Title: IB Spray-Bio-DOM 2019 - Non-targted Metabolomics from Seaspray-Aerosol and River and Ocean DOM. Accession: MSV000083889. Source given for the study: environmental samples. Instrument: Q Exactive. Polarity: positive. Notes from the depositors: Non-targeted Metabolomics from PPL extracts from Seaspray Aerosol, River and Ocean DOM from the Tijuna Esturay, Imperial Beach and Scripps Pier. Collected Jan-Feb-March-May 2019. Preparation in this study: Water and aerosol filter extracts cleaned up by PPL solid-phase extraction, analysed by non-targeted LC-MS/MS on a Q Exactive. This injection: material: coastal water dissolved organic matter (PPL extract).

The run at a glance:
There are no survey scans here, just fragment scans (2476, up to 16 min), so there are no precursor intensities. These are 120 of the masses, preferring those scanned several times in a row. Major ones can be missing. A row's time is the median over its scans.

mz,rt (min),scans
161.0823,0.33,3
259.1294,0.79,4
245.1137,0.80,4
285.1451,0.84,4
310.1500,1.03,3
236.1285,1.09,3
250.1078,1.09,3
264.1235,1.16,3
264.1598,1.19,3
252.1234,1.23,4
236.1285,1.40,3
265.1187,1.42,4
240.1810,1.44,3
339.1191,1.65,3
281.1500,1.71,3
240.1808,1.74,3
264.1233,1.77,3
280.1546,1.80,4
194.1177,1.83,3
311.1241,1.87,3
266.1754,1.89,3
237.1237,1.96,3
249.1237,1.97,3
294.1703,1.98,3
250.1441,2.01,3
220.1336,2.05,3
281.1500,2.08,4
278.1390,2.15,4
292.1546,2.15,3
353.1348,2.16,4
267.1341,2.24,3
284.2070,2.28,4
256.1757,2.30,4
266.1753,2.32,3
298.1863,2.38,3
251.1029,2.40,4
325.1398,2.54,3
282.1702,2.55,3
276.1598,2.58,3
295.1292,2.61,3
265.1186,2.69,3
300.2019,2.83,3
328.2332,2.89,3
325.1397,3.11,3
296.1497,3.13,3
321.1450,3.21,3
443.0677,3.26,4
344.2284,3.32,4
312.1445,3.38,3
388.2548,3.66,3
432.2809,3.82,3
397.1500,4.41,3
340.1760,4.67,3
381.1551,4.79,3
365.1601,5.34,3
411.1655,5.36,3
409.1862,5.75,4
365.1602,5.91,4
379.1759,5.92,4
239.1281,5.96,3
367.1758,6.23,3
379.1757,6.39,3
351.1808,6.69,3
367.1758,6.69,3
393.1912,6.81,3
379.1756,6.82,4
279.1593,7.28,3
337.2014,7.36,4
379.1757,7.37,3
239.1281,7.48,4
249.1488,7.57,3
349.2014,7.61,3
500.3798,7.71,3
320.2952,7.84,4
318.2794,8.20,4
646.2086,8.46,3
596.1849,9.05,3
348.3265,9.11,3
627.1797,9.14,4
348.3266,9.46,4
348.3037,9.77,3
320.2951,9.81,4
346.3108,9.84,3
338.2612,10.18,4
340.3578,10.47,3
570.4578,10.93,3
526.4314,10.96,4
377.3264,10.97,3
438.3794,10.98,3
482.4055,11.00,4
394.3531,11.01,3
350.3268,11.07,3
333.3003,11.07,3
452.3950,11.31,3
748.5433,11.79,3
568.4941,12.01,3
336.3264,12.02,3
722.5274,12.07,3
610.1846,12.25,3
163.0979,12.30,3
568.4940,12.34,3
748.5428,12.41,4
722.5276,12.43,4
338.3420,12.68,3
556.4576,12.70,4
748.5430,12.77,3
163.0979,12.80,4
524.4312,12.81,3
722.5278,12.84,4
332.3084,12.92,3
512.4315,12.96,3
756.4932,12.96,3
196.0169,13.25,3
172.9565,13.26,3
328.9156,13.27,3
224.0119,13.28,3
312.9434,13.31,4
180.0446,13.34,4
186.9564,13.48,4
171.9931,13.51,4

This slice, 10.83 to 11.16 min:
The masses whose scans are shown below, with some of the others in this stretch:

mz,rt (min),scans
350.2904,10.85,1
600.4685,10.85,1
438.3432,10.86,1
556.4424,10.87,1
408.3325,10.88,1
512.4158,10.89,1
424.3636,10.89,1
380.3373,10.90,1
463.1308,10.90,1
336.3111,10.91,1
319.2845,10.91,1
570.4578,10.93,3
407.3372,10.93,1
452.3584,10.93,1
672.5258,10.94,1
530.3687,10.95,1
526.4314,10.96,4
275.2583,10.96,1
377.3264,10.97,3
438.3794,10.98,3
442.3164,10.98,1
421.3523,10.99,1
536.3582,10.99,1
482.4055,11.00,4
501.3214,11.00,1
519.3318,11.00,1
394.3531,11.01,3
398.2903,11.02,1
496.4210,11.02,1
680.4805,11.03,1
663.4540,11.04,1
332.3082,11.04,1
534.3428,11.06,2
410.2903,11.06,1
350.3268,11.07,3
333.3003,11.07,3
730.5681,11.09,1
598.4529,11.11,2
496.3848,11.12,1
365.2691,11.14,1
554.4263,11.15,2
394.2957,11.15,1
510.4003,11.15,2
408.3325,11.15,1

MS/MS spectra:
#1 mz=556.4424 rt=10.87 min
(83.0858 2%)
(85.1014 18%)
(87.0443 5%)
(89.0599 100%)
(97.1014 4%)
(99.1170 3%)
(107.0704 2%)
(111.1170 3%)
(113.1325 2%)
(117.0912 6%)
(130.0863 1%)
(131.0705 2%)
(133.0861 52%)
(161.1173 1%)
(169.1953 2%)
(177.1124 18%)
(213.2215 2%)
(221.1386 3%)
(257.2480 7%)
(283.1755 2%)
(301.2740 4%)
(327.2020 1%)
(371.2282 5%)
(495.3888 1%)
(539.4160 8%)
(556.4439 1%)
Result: [M+NH4]+ of C28H58O9; a weak lead is Octaethylene glycol monododecyl ether, CCCCCCCCCCCCOCCOCCOCCOCCOCCOCCOCCOCCO or something close to it.
Peak formulas, by exact mass:
85.1014 C6H13+
87.0443 C4H7O2+
89.0599 C4H9O2+
97.1014 C7H13+
117.0912 C6H13O2+
133.0861 C6H13O3+
177.1124 C8H17O4+
257.2480 C16H33O2+
301.2740 C18H37O3+
371.2282 C16H35O9+
539.4160 C28H59O9+ (loss of NH3)
556.4439 precursor

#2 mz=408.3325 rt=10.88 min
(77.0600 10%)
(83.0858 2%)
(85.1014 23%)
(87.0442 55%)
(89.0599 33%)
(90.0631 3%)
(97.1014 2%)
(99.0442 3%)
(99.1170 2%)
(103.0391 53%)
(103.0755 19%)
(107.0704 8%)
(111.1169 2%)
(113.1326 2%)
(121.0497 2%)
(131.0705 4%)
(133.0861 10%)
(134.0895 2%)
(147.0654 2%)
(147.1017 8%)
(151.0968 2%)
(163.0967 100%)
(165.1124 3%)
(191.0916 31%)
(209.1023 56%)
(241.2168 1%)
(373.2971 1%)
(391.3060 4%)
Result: [M+NH4]+ of C21H42O6; a weak lead is 2-[2-[2-(2-tridecoxyethoxy)ethoxy]ethoxy]acetic acid, CCCCCCCCCCCCCOCCOCCOCCOCC(=O)O or something close to it.
Peak formulas, by exact mass:
77.0600 C3H9O2+
85.1014 C6H13+
87.0442 C4H7O2+
103.0391 C4H7O3+
103.0755 C5H11O2+
107.0704 C4H11O3+
147.1017 C7H15O3+
163.0967 C7H15O4+
191.0916 C8H15O5+
209.1023 C8H17O6+
391.3060 C21H43O6+ (loss of NH3)

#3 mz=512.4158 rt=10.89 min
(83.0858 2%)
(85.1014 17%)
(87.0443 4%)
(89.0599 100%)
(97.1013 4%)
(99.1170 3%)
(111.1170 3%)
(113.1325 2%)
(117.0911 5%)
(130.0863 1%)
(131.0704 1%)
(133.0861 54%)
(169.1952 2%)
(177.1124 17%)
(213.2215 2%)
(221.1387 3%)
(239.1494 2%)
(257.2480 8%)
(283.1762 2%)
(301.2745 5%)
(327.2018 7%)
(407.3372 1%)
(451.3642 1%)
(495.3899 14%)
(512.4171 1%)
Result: Likely Dodecylheptaglycol, CCCCCCCCCCCCOCCOCCOCCOCCOCCOCCOCCO or a close isomer (C26H54O8, [M+NH4]+).
Peak formulas, by exact mass:
85.1014 C6H13+
89.0599 C4H9O2+
97.1013 C7H13+
117.0911 C6H13O2+
133.0861 C6H13O3+
177.1124 C8H17O4+
257.2480 C16H33O2+
327.2018 C14H31O8+
495.3899 C26H55O8+ (loss of NH3)
512.4171 precursor

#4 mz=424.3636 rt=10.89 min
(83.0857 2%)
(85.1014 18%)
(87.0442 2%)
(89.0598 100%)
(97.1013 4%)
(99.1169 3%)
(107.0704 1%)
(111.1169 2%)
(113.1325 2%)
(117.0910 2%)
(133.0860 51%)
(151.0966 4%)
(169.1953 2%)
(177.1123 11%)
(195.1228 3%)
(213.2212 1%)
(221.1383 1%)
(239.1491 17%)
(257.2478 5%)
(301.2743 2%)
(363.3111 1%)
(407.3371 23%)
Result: Likely Laureth-5, CCCCCCCCCCCCOCCOCCOCCOCCOCCO or a close isomer (C22H46O6, [M+NH4]+).
Peak formulas, by exact mass:
85.1014 C6H13+
151.0966 C6H15O4+
239.1491 C10H23O6+
407.3371 C22H47O6+ (loss of NH3)

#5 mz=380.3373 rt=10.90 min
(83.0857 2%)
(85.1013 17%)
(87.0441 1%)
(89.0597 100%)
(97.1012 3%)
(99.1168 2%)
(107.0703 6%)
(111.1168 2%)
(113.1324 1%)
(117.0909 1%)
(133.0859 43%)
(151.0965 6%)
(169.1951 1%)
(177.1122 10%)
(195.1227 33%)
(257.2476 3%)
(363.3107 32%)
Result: Likely 3,6,9,12-Tetraoxatetracosan-1-ol, CCCCCCCCCCCCOCCOCCOCCOCCO or a close isomer (C20H42O5, [M+NH4]+).
Peak formulas, by exact mass:
85.1013 C6H13+
107.0703 C4H11O3+
151.0965 C6H15O4+
195.1227 C8H19O5+
363.3107 C20H43O5+ (loss of NH3)

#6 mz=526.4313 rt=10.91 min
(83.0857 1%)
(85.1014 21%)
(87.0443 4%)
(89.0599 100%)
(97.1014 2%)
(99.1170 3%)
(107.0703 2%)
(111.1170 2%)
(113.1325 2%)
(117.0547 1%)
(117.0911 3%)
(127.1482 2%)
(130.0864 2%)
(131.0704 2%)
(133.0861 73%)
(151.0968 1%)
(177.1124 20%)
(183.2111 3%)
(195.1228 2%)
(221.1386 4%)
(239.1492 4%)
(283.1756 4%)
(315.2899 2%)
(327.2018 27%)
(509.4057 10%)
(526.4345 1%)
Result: Likely formula C27H56O8 ([M+NH4]+, ion C27H60NO8+).
Structure candidates for C27H56O8 [M+NH4]+, most likely first:
CCCCCCCCCCCCCOCCOCCOCCOCCOCCOCCOCCO 19%
CCCCCCCCCCCC(C)OCCOCCOCCOCCOCCOCCOCCO (in silico) 10%
other 71%
Peak formulas, by exact mass:
85.1014 C6H13+
87.0443 C4H7O2+
239.1492 C10H23O6+
283.1756 C12H27O7+
327.2018 C14H31O8+
509.4057 C27H57O8+ (loss of NH3)
526.4345 precursor

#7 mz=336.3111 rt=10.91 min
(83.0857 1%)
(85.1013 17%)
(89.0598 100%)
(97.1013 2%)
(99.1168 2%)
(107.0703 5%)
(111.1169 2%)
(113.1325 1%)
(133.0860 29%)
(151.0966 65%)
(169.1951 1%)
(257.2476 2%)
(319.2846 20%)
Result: Likely Triethylene Glycol Monododecyl Ether, CCCCCCCCCCCCOCCOCCOCCO or a close isomer (C18H38O4, [M+NH4]+).
Peak formulas, by exact mass:
85.1013 C6H13+
107.0703 C4H11O3+
151.0966 C6H15O4+
319.2846 C18H39O4+ (loss of NH3)

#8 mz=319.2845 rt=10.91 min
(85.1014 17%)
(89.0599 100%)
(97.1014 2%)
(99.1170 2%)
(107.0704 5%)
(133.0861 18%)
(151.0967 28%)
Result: Elutes with scan 7, and together they fit one molecule, C18H38O4, as [M+NH4]+ there and [M+H]+ here. Neutral formula C18H38O4 ([M+H]+); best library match Triethylene Glycol Monododecyl Ether, SMILES CCCCCCCCCCCCOCCOCCOCCO. Chain, branch and double-bond positions are not determined.
Peak formulas, by exact mass:
85.1014 C6H13+
97.1014 C7H13+
99.1170 C7H15+
107.0704 C4H11O3+
151.0967 C6H15O4+

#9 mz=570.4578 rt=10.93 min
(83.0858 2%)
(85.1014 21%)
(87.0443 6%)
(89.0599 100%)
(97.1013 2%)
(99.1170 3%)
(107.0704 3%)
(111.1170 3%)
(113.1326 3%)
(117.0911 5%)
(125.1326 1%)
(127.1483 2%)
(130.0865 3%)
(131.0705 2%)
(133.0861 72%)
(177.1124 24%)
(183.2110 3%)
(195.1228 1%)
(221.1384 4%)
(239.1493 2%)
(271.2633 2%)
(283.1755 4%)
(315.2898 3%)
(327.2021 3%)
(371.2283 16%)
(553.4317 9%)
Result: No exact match. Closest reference: Polidocanol, CCCCCCCCCCCCOCCOCCOCCOCCOCCOCCOCCOCCOCCO ([M+NH4]+ 600.4681), shifted by -30.0106 (-CH2O). (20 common, 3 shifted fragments) Formula C29H60O9, [M+NH4]+. Treat the relationship as a lead only.
Peak formulas, by exact mass:
83.0858 C6H11+
85.1014 C6H13+
87.0443 C4H7O2+
89.0599 C4H9O2+
97.1013 C7H13+
99.1170 C7H15+
107.0704 C4H11O3+
111.1170 C8H15+
113.1326 C8H17+
117.0911 C6H13O2+
125.1326 C9H17+
127.1483 C9H19+
131.0705 C6H11O3+
133.0861 C6H13O3+
177.1124 C8H17O4+
183.2110 C13H27+
195.1228 C8H19O5+
221.1384 C10H21O5+
239.1493 C10H23O6+
271.2633 C17H35O2+
283.1755 C12H27O7+
327.2021 C14H31O8+
371.2283 C16H35O9+
553.4317 C29H61O9+ (loss of NH3)

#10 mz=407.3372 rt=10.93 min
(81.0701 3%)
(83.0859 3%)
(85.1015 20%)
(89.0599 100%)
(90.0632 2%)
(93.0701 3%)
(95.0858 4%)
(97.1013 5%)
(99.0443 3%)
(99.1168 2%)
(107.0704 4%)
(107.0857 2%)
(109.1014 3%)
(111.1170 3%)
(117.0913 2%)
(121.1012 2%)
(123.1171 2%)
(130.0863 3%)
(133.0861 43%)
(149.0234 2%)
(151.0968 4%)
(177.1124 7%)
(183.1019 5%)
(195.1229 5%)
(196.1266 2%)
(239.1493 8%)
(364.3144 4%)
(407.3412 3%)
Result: Elutes with scan 4, and together they fit one molecule, C22H46O6, as [M+NH4]+ there and [M+H]+ here. Level 3: C22H46O6 | [M+H]+ | Laureth-5 or isomer | CCCCCCCCCCCCOCCOCCOCCOCCOCCO Branching and double-bond position are not determined by this spectrum.
Peak formulas, by exact mass:
83.0859 C6H11+
85.1015 C6H13+
97.1013 C7H13+
99.1168 C7H15+
111.1170 C8H15+
117.0913 C6H13O2+
151.0968 C6H15O4+
195.1229 C8H19O5+
239.1493 C10H23O6+
407.3412 precursor

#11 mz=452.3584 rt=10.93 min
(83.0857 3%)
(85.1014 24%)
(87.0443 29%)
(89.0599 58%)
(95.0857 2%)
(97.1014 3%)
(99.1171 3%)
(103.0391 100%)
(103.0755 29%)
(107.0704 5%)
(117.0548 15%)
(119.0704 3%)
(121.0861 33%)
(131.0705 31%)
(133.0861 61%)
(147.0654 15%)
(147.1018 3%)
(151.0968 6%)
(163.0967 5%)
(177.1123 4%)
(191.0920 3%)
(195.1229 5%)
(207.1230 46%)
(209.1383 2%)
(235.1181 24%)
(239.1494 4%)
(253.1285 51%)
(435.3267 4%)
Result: Likely formula C23H46O7 ([M+NH4]+, ion C23H50NO7+). Class: Carboxylic acids and derivatives.
Peak formulas, by exact mass:
85.1014 C6H13+
87.0443 C4H7O2+
89.0599 C4H9O2+
103.0391 C4H7O3+
103.0755 C5H11O2+
107.0704 C4H11O3+
117.0548 C5H9O3+
121.0861 C5H13O3+
131.0705 C6H11O3+
133.0861 C6H13O3+
147.0654 C6H11O4+
151.0968 C6H15O4+
163.0967 C7H15O4+
195.1229 C8H19O5+
207.1230 C9H19O5+
235.1181 C10H19O6+
239.1494 C10H23O6+
253.1285 C10H21O7+

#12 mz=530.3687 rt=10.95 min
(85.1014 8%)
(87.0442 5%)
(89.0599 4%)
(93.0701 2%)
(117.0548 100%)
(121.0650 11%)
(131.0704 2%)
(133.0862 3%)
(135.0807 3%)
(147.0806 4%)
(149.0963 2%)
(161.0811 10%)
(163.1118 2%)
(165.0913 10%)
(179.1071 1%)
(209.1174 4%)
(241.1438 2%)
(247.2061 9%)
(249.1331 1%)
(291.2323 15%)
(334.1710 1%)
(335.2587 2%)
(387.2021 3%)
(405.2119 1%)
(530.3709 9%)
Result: [M+NH4]+ of C28H48O8; a weak lead is CCCCCCCCCc1ccc(OCCOCCOCCOCCOCCOCC(=O)OC)cc1 or something close to it.
Structure candidates for C28H48O8 [M+NH4]+, most likely first:
CCCCCCCCCc1ccc(OCCOCCOCCOCCOCCOCC(=O)OC)cc1 27%
CCCCCCC(C)(C)c1ccc(OCCOCCOCCOCCOCCOCC(=O)OC)cc1 (in silico) 9%
other 64%
Peak formulas, by exact mass:
85.1014 C6H13+
87.0442 C4H7O2+
117.0548 C5H9O3+
121.0650 C8H9O+
147.0806 C10H11O+
161.0811 C7H13O4+
165.0913 C10H13O2+
247.2061 C17H27O+
291.2323 C19H31O2+
530.3709 precursor

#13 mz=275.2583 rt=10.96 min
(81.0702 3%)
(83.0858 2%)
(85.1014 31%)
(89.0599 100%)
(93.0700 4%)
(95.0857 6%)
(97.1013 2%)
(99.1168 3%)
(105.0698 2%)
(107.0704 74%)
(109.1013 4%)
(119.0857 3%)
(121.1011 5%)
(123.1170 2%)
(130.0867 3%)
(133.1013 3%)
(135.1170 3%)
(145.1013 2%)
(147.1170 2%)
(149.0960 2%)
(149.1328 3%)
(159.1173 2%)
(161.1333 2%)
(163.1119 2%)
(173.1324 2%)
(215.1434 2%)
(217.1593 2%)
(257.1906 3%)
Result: Likely 2-(2-dodecoxyethoxy)ethanol, CCCCCCCCCCCCOCCOCCO or a close isomer (C16H34O3, [M+H]+).
Peak formulas, by exact mass:
85.1014 C6H13+
95.0857 C7H11+
107.0704 C4H11O3+
109.1013 C8H13+
121.1011 C9H13+

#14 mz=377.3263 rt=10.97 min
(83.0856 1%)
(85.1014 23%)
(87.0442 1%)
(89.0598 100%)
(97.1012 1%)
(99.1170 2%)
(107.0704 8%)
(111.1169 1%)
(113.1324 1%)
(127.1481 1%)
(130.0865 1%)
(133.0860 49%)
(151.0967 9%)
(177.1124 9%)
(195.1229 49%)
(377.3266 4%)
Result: The ion is C21H45O5+.
Peak formulas, by exact mass:
85.1014 C6H13+
107.0704 C4H11O3+
151.0967 C6H15O4+
195.1229 C8H19O5+
377.3266 precursor

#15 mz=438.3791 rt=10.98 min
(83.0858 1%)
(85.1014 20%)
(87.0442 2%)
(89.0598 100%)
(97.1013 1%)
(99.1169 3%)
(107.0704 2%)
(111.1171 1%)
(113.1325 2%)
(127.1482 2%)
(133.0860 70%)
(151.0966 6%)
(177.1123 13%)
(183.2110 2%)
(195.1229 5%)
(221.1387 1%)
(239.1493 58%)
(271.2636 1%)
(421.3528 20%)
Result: Likely formula C23H48O6 ([M+NH4]+, ion C23H52NO6+). Class: Organooxygen compounds.
Peak formulas, by exact mass:
85.1014 C6H13+
151.0966 C6H15O4+
195.1229 C8H19O5+
239.1493 C10H23O6+
421.3528 C23H49O6+ (loss of NH3)

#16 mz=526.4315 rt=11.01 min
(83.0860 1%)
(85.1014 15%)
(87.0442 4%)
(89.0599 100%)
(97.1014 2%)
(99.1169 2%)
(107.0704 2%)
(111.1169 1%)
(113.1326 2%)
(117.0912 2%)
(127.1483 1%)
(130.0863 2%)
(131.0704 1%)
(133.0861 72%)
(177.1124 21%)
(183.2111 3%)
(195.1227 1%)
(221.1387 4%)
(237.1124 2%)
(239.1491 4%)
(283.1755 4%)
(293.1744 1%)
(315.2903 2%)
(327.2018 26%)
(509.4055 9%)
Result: Likely formula C27H56O8 ([M+NH4]+, ion C27H60NO8+).
Structure candidates for C27H56O8 [M+NH4]+, most likely first:
CCCCCCCCCCCCCOCCOCCOCCOCCOCCOCCOCCO 19%
CCCCCCCCCCCC(C)OCCOCCOCCOCCOCCOCCOCCO (in silico) 10%
other 71%
Peak formulas, by exact mass:
85.1014 C6H13+
87.0442 C4H7O2+
283.1755 C12H27O7+
327.2018 C14H31O8+
509.4055 C27H57O8+ (loss of NH3)

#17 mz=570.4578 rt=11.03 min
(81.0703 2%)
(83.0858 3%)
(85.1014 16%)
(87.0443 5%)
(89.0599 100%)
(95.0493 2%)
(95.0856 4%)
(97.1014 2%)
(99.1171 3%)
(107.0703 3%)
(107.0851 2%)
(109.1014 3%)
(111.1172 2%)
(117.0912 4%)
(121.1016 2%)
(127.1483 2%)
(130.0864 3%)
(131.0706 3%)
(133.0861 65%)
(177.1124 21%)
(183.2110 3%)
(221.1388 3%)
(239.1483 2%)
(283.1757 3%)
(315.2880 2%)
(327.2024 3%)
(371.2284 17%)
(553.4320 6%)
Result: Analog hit: Polidocanol | CCCCCCCCCCCCOCCOCCOCCOCCOCCOCCOCCOCCOCCO | [M+NH4]+ | delta -30.0106 | -CH2O. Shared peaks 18, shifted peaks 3. Ion C29H64NO9+, neutral C29H60O9. Treat the relationship as a lead only.
Peak formulas, by exact mass:
83.0858 C6H11+
85.1014 C6H13+
87.0443 C4H7O2+
89.0599 C4H9O2+
97.1014 C7H13+
99.1171 C7H15+
107.0703 C4H11O3+
111.1172 C8H15+
117.0912 C6H13O2+
127.1483 C9H19+
131.0706 C6H11O3+
133.0861 C6H13O3+
177.1124 C8H17O4+
183.2110 C13H27+
221.1388 C10H21O5+
239.1483 C10H23O6+
283.1757 C12H27O7+
327.2024 C14H31O8+
371.2284 C16H35O9+
553.4320 C29H61O9+ (loss of NH3)

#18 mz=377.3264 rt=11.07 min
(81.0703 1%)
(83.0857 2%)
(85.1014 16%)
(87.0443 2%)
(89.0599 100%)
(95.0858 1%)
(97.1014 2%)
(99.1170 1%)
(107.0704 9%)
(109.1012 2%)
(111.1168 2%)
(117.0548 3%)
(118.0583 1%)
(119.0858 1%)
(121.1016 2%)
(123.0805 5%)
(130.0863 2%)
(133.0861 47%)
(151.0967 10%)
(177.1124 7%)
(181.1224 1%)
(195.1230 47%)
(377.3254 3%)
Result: Likely formula C21H44O5 ([M+H]+, ion C21H45O5+). Class: Organooxygen compounds.
Structure candidates for C21H44O5 [M+H]+, most likely first:
2-[2-[2-(2-tridecoxyethoxy)ethoxy]ethoxy]ethanol, CCCCCCCCCCCCCOCCOCCOCCOCCO 43%
2-[2-[2-[2-(11-methyldodecoxy)ethoxy]ethoxy]ethoxy]ethanol, CC(C)CCCCCCCCCCOCCOCCOCCOCCO 5%
other 52%
Peak formulas, by exact mass:
85.1014 C6H13+
107.0704 C4H11O3+
123.0805 C8H11O+
151.0967 C6H15O4+
195.1230 C8H19O5+
377.3254 precursor

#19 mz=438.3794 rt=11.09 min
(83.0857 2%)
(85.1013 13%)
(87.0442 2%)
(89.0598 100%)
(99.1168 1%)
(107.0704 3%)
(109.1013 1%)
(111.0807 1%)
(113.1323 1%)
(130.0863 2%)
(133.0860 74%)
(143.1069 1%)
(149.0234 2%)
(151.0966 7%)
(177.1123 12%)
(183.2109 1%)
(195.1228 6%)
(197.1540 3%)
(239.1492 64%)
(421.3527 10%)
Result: Likely formula C23H48O6 ([M+NH4]+, ion C23H52NO6+).
Peak formulas, by exact mass:
85.1013 C6H13+
151.0966 C6H15O4+
195.1228 C8H19O5+
239.1492 C10H23O6+
421.3527 C23H49O6+ (loss of NH3)

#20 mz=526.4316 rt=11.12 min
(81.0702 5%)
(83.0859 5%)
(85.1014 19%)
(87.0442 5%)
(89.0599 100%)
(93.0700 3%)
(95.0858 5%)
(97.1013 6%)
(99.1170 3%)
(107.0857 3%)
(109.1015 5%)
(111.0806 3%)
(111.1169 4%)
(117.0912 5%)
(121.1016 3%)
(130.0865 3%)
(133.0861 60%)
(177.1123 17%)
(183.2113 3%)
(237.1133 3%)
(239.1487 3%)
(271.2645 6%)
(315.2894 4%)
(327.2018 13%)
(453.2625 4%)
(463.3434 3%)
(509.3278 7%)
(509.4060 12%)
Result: Likely formula C27H56O8 ([M+NH4]+, ion C27H60NO8+).
Structure candidates for C27H56O8 [M+NH4]+, most likely first:
CCCCCCCCCCCCCOCCOCCOCCOCCOCCOCCOCCO 19%
CCCCCCCCCCCC(C)OCCOCCOCCOCCOCCOCCOCCO (in silico) 10%
other 71%
Peak formulas, by exact mass:
81.0702 C6H9+
83.0859 C6H11+
85.1014 C6H13+
87.0442 C4H7O2+
95.0858 C7H11+
97.1013 C7H13+
109.1015 C8H13+
117.0912 C6H13O2+
271.2645 C17H35O2+
327.2018 C14H31O8+
509.4060 C27H57O8+ (loss of NH3)

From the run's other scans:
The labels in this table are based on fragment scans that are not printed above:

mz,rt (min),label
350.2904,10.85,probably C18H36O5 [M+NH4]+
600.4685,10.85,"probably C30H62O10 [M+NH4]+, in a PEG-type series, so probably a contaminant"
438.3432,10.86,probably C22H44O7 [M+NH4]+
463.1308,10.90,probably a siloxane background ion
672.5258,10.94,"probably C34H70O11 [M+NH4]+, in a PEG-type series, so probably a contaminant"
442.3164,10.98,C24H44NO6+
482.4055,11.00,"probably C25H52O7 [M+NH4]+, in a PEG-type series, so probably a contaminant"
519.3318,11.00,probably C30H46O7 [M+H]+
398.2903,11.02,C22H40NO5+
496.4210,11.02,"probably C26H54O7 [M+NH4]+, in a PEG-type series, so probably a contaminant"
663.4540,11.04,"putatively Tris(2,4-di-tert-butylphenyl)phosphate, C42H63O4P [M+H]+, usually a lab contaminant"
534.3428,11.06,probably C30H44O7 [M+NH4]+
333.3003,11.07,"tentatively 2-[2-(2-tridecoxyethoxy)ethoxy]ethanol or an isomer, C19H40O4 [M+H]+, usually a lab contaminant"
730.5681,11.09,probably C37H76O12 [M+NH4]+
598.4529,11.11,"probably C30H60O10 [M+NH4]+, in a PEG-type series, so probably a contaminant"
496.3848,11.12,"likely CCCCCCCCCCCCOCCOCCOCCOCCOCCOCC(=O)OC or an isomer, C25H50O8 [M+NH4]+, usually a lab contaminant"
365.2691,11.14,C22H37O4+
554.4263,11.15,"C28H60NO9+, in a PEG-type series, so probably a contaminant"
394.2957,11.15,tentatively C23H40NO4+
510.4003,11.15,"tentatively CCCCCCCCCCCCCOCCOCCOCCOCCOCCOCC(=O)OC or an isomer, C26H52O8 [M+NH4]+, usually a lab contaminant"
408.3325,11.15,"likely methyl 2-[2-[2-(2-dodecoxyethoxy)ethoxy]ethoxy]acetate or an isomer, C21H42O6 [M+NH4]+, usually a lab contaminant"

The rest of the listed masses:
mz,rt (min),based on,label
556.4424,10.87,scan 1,"tentatively Octaethylene glycol monododecyl ether or an isomer, C28H58O9 [M+NH4]+, usually a lab contaminant"
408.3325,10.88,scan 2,"tentatively 2-[2-[2-(2-tridecoxyethoxy)ethoxy]ethoxy]acetic acid or an isomer, C21H42O6 [M+NH4]+, usually a lab contaminant"
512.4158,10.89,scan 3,"likely Dodecylheptaglycol or an isomer, C26H54O8 [M+NH4]+, usually a lab contaminant"
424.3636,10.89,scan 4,"likely Laureth-5 or an isomer, C22H46O6 [M+NH4]+, usually a lab contaminant"
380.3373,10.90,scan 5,"likely 3,6,9,12-Tetraoxatetracosan-1-ol or an isomer, C20H42O5 [M+NH4]+, usually a lab contaminant"
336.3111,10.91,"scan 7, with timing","probably [M+NH4]+ of the molecule that gives 319.2845 (putatively Triethylene Glycol Monododecyl Ether or an isomer), usually a lab contaminant"
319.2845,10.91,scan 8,"putatively Triethylene Glycol Monododecyl Ether or an isomer, C18H38O4 [M+H]+, usually a lab contaminant"
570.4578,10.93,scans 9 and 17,"probably C29H60O9 [M+NH4]+, in a PEG-type series, so probably a contaminant"
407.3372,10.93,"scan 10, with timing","probably [M+H]+ of the molecule that gives 424.3636 (likely Laureth-5 or an isomer), usually a lab contaminant"
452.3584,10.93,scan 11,probably C23H46O7 [M+NH4]+
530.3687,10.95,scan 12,"tentatively CCCCCCCCCc1ccc(OCCOCCOCCOCCOCCOCC(=O)OC)cc1 or an isomer, C28H48O8 [M+NH4]+, usually a lab contaminant"
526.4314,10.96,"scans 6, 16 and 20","probably C27H56O8 [M+NH4]+, in a PEG-type series, so probably a contaminant"
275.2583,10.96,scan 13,"likely 2-(2-dodecoxyethoxy)ethanol or an isomer, C16H34O3 [M+H]+, usually a lab contaminant"
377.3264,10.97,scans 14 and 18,probably C21H44O5 [M+H]+
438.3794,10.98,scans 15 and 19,"probably C23H48O6 [M+NH4]+, in a PEG-type series, so probably a contaminant"
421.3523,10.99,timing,"probably [M+H]+ of the molecule that gives 438.3794 (C23H48O6), in a PEG-type series, so probably a contaminant"
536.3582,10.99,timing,probably [M+NH4]+ of the molecule that gives 519.3318 (C30H46O7)
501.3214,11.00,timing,probably [M+H-H2O]+ of the molecule that gives 519.3318 (C30H46O7)
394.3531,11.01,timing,probably [M+NH4]+ of the molecule that gives 377.3264 (C21H44O5)
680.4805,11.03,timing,"probably [M+NH4]+ of the molecule that gives 663.4540 (putatively Tris(2,4-di-tert-butylphenyl)phosphate), usually a lab contaminant"
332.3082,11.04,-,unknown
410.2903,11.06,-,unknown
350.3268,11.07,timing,"probably [M+NH4]+ of the molecule that gives 333.3003 (tentatively 2-[2-(2-tridecoxyethoxy)ethoxy]ethanol or an isomer), usually a lab contaminant"

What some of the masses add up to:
- At 10.89 min, 2 masses probably come from one molecule, likely Laureth-5 or an isomer (C22H46O6), usually a lab contaminant: 424.3636 [M+NH4]+ and 407.3372 [M+H]+.
- At 10.91 min, 2 masses probably come from one molecule, putatively Triethylene Glycol Monododecyl Ether or an isomer (C18H38O4), usually a lab contaminant: 319.2845 [M+H]+ and 336.3111 [M+NH4]+.
- At 10.97 min, 2 masses probably come from one molecule, C21H44O5: 377.3264 [M+H]+ and 394.3531 [M+NH4]+.
- At 10.98 min, 2 masses probably come from one molecule, C23H48O6, in a PEG-type series, so probably a contaminant: 438.3794 [M+NH4]+ and 421.3523 [M+H]+.
- At 11.00 min, 3 masses probably come from one molecule, C30H46O7: 519.3318 [M+H]+, 536.3582 [M+NH4]+ and 501.3214 [M+H-H2O]+.
- At 11.04 min, 2 masses probably come from one molecule, putatively Tris(2,4-di-tert-butylphenyl)phosphate (C42H63O4P), usually a lab contaminant: 663.4540 [M+H]+ and 680.4805 [M+NH4]+.
- At 11.07 min, 2 masses probably come from one molecule, tentatively 2-[2-(2-tridecoxyethoxy)ethoxy]ethanol or an isomer (C19H40O4), usually a lab contaminant: 333.3003 [M+H]+ and 350.3268 [M+NH4]+.